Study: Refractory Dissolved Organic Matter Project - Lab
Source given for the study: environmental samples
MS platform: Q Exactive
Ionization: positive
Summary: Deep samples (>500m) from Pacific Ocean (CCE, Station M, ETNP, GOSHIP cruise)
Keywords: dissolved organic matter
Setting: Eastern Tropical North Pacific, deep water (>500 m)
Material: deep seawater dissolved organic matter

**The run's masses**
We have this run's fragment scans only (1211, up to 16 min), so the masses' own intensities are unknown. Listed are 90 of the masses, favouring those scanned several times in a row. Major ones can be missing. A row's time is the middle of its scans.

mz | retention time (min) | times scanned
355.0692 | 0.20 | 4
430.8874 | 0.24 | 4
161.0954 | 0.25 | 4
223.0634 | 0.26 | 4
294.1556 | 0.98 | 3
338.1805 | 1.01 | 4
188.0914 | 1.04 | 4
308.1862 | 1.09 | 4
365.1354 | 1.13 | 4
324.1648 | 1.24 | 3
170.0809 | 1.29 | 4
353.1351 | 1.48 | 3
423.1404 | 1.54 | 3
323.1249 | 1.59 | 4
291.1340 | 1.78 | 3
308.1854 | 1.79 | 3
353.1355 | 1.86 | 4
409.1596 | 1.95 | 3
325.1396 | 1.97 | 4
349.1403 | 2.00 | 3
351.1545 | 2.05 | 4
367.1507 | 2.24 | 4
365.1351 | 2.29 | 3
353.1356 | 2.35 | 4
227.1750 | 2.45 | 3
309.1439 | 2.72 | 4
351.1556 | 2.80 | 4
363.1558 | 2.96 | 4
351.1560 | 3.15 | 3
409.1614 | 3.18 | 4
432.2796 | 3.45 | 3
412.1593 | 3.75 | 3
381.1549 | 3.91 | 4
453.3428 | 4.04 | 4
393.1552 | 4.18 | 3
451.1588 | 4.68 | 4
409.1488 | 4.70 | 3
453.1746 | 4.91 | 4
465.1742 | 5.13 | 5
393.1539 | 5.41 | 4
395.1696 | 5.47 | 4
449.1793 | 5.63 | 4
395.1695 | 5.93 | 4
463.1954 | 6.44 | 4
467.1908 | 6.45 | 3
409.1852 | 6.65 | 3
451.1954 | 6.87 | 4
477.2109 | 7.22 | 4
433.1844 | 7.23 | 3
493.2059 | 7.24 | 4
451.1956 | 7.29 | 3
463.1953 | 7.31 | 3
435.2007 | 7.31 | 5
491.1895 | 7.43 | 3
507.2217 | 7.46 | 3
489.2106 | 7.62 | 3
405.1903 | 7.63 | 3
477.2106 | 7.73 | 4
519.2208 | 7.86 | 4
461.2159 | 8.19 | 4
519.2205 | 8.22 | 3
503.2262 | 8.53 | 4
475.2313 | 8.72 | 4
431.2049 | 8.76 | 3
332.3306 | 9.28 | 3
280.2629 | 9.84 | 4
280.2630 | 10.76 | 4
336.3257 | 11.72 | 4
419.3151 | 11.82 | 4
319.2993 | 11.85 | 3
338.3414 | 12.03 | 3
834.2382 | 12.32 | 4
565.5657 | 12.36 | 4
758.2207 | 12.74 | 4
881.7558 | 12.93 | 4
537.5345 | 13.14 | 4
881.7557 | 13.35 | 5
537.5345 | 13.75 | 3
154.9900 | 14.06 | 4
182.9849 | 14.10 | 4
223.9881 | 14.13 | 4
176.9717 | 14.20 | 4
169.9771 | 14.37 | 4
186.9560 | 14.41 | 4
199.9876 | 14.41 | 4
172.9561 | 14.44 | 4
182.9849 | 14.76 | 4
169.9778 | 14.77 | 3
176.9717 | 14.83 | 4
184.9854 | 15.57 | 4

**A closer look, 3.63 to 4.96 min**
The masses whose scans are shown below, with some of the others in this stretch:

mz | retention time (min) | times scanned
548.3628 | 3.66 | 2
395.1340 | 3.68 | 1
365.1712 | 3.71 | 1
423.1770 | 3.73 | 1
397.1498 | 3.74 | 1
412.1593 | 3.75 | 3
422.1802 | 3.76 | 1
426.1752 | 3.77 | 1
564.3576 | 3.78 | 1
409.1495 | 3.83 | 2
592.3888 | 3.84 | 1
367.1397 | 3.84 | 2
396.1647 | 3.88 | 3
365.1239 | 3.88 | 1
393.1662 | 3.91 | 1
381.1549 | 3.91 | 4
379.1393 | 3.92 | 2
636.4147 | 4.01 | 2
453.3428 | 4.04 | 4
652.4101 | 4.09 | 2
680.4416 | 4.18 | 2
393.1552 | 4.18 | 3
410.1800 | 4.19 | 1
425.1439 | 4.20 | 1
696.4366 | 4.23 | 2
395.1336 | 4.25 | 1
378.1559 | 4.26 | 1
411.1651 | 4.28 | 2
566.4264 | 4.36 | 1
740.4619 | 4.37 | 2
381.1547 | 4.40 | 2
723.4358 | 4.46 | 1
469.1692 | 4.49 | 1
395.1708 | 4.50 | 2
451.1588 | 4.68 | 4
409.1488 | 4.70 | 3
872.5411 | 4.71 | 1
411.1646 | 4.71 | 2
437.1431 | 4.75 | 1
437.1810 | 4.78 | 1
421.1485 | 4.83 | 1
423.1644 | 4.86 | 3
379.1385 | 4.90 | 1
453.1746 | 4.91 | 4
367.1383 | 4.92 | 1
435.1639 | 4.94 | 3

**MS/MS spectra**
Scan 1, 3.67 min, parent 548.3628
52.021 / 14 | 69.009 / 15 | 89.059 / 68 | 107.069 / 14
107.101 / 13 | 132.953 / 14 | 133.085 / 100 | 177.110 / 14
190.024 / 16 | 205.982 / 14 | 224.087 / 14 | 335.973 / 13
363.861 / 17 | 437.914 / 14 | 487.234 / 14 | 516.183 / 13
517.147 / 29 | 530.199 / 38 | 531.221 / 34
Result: The ion is C24H54NO12+. This scan alone may not settle the call.

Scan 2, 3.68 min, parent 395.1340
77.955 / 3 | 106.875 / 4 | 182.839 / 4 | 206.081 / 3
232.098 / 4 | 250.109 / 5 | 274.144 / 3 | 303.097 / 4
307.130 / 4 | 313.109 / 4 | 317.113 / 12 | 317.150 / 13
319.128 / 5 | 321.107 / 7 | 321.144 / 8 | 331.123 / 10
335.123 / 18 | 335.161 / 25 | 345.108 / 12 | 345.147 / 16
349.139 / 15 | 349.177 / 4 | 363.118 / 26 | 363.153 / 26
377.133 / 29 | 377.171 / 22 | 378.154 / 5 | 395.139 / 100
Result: Ion formula probably C19H23O9+. This scan alone may not settle the call.

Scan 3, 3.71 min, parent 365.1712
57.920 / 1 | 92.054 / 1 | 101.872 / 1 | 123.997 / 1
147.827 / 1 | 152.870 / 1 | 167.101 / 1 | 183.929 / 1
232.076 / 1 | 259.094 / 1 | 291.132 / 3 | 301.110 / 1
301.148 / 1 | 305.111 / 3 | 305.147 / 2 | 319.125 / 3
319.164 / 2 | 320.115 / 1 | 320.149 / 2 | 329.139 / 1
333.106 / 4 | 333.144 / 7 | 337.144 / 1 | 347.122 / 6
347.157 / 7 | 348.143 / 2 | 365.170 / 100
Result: Ion formula probably C18H25N2O6+. This scan alone may not settle the call.

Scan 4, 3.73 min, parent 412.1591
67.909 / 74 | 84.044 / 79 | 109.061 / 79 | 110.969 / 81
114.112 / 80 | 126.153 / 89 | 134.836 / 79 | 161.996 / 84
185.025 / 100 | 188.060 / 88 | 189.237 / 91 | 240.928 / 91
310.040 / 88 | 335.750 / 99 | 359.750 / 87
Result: Ion formula probably C19H26NO9+. This ion alone may not settle the call.

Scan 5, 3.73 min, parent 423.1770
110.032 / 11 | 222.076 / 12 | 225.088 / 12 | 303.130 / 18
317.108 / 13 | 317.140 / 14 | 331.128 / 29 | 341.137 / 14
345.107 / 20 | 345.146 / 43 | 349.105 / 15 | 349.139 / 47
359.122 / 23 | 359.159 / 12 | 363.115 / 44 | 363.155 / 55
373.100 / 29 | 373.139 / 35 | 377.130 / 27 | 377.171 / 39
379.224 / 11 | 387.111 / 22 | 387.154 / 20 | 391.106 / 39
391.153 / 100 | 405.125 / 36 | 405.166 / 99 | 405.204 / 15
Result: Mass differences fit H2O to 405.166, CH2O2 to 377.171, C2H4O2 to 363.155, CH2O2 + H2O to 359.159.

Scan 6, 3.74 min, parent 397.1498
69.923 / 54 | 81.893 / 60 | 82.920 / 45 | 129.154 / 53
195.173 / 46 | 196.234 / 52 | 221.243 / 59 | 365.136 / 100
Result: Likely metal adduct ion. This scan alone may not settle the call. Confidence 0.69.

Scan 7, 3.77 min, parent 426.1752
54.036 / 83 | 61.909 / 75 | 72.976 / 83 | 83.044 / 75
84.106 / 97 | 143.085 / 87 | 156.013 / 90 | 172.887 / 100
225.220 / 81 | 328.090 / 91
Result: Ion formula probably C20H28NO9+. This ion alone may not settle the call.

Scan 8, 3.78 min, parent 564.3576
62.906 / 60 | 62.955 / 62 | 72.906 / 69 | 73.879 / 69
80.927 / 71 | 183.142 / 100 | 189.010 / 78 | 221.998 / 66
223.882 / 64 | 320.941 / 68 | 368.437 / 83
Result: The ion is C24H54NO13+. This scan alone may not settle the call.

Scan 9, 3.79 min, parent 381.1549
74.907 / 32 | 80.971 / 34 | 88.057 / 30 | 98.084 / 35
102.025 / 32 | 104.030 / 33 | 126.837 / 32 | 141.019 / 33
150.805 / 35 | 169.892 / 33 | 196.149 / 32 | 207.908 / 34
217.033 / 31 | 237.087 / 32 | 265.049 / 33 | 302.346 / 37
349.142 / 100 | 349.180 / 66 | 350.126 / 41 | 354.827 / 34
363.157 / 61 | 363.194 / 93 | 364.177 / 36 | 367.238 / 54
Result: Ion formula probably C19H25O8+. This scan alone may not settle the call.

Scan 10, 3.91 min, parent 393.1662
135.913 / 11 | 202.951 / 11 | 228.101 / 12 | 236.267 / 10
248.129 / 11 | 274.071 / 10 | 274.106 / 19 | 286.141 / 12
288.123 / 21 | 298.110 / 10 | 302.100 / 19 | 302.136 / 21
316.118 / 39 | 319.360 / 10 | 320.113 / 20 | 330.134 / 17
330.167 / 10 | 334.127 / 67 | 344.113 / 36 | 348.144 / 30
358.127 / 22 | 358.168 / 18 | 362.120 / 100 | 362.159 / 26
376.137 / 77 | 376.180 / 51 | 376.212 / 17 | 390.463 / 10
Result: Mass differences fit CH3NO to 348.144.

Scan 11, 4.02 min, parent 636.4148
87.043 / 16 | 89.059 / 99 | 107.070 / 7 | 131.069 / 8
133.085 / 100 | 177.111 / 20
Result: Ion C28H62NO14+, likely [M+NH4]+ of C28H58O14; structure open. Confidence 0.93. Class: Organooxygen compounds.
Structure candidates for C28H58O14 [M+NH4]+, most likely first: 0.19 CCOCCOCCOCCOCCOCCOCCOCCOCCOCCOCCOCCOCCOCCO; 0.13 OCCOCCOCCOCCOCCOCCOCCCCOCCOCCOCCOCCOCCOCCO (in silico); 0.68 none of these
Peak assignments: 87.043 C4H7O2+; 89.059 C4H9O2+; 107.070 C4H11O3+; 131.069 C6H11O3+; 133.085 C6H13O3+; 177.111 C8H17O4+

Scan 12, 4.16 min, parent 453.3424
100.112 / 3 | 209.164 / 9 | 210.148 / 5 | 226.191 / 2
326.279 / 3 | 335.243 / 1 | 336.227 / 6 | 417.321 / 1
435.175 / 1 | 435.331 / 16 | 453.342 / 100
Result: The ion is C24H45N4O4+. Confidence 1.00. Class: Lactams.
Peak assignments: 100.112 C6H14N+; 209.164 C12H21N2O+; 210.148 C12H20NO2+; 226.191 C12H24N3O+; 326.279 C18H36N3O2+; 335.243 C18H31N4O2+; 336.227 C18H30N3O3+; 417.321 C24H41N4O2+; 435.331 C24H43N4O3+; 453.342 precursor

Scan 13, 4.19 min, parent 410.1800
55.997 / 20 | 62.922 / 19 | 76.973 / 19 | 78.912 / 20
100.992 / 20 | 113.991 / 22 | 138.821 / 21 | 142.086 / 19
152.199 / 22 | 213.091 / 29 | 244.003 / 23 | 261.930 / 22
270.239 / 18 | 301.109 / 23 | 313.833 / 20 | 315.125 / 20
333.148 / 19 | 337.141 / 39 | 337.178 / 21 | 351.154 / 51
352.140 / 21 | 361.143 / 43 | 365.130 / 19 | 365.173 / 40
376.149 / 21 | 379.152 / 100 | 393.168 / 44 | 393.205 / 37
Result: Ion formula probably C20H28NO8+. This ion alone may not settle the call. Much of the strong signal is not assigned to this ion.

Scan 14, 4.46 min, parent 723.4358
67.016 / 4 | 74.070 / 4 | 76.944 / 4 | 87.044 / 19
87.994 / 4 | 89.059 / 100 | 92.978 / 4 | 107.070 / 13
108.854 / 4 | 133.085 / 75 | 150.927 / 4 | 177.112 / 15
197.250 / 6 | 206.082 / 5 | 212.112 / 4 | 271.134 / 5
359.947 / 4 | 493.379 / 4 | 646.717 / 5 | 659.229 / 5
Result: HO-PEG16-OH, OCCOCCOCCOCCOCCOCCOCCOCCOCCOCCOCCOCCOCCOCCOCCOCCO; C32H66O17, [M+H]+. No standard was run. Confidence 0.91. Class: Organooxygen compounds.
Structure candidates for C32H66O17 [M+H]+, most likely first: 0.91 HO-PEG16-OH, OCCOCCOCCOCCOCCOCCOCCOCCOCCOCCOCCOCCOCCOCCOCCOCCO; 0.09 none of these
Peak assignments: 87.044 C4H7O2+; 89.059 C4H9O2+ (*CCOCCO); 107.070 C4H11O3+ (*OCCOCCO); 133.085 C6H13O3+ (*CCOCCOCCO); 177.112 C8H17O4+ (*CCOCCOCCOCCO)

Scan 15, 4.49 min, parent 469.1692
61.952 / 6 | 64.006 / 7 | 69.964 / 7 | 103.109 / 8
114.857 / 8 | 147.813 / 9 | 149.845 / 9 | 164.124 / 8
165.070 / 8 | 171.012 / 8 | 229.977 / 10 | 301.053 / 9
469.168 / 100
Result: Ion formula probably C22H29O11+. This ion alone may not settle the call.

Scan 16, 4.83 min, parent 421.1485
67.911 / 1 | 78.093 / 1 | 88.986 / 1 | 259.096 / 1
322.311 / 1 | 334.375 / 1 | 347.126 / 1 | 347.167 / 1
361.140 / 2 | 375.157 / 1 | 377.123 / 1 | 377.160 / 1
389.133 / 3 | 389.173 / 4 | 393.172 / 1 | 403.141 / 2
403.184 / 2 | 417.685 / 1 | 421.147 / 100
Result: Ion formula probably C21H25O9+. This scan alone may not settle the call.

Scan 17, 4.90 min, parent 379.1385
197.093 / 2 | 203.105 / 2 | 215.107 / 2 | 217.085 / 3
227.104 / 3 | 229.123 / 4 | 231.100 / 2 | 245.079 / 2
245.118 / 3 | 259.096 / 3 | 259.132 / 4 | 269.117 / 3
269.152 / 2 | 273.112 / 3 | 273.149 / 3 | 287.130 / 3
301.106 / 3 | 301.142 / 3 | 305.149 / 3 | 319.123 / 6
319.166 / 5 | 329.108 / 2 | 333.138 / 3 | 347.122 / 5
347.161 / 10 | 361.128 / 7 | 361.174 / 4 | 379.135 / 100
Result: Mass differences fit H2O to 361.128, C6H10O5 to 217.085.

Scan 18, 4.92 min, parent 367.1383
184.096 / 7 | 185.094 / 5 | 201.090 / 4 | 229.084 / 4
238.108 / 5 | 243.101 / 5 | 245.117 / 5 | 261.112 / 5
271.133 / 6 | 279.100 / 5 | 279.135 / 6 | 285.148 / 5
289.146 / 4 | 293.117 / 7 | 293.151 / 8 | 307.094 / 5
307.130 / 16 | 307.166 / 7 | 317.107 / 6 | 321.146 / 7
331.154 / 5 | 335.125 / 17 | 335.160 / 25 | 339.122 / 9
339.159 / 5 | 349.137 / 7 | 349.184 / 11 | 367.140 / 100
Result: The ion is C18H23O8+. This scan alone may not settle the call.

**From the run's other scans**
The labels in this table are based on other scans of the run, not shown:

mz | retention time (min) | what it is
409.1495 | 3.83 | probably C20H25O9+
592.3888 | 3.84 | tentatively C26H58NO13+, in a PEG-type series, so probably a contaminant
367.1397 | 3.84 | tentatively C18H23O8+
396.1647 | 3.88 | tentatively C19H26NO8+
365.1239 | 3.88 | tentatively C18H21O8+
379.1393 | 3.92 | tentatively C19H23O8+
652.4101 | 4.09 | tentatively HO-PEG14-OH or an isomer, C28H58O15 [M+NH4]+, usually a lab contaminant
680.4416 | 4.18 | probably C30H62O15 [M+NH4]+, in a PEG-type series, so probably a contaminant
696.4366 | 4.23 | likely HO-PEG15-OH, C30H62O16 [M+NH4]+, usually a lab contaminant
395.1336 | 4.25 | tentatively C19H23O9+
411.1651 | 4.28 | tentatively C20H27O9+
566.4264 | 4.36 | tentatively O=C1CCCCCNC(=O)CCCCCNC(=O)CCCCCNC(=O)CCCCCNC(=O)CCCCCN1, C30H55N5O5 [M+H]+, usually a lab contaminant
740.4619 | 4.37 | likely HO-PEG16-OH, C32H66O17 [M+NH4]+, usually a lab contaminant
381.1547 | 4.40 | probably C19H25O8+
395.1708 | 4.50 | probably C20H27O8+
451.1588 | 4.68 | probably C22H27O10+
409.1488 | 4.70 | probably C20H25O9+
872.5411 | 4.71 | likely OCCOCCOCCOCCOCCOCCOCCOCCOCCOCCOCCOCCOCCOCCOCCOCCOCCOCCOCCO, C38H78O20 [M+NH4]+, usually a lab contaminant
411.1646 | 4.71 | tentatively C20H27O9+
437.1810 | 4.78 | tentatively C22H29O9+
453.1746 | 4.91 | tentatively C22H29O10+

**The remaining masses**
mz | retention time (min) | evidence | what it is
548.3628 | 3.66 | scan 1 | probably C24H54NO12+, in a PEG-type series, so probably a contaminant
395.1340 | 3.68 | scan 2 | tentatively C19H23O9+
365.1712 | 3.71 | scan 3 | tentatively C18H25N2O6+
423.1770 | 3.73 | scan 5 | unknown
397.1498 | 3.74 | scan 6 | probably a metal adduct ion
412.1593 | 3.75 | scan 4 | tentatively C19H26NO9+
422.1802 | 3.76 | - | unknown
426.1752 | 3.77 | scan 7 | tentatively C20H28NO9+
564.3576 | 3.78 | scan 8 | probably C24H54NO13+
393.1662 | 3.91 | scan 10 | unknown
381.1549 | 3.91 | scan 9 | tentatively C19H25O8+
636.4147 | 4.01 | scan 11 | probably C28H58O14 [M+NH4]+, in a PEG-type series, so probably a contaminant
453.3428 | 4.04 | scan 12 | C24H45N4O4+
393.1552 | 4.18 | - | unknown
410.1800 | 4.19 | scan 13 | tentatively C20H28NO8+ (the spectrum may be mixed)
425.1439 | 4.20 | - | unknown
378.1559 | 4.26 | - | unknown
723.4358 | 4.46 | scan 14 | HO-PEG16-OH, C32H66O17 [M+H]+, usually a lab contaminant
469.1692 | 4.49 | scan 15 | tentatively C22H29O11+
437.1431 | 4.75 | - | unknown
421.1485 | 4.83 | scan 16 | tentatively C21H25O9+
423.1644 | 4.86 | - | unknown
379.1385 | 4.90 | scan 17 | unknown
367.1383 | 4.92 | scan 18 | probably C18H23O8+
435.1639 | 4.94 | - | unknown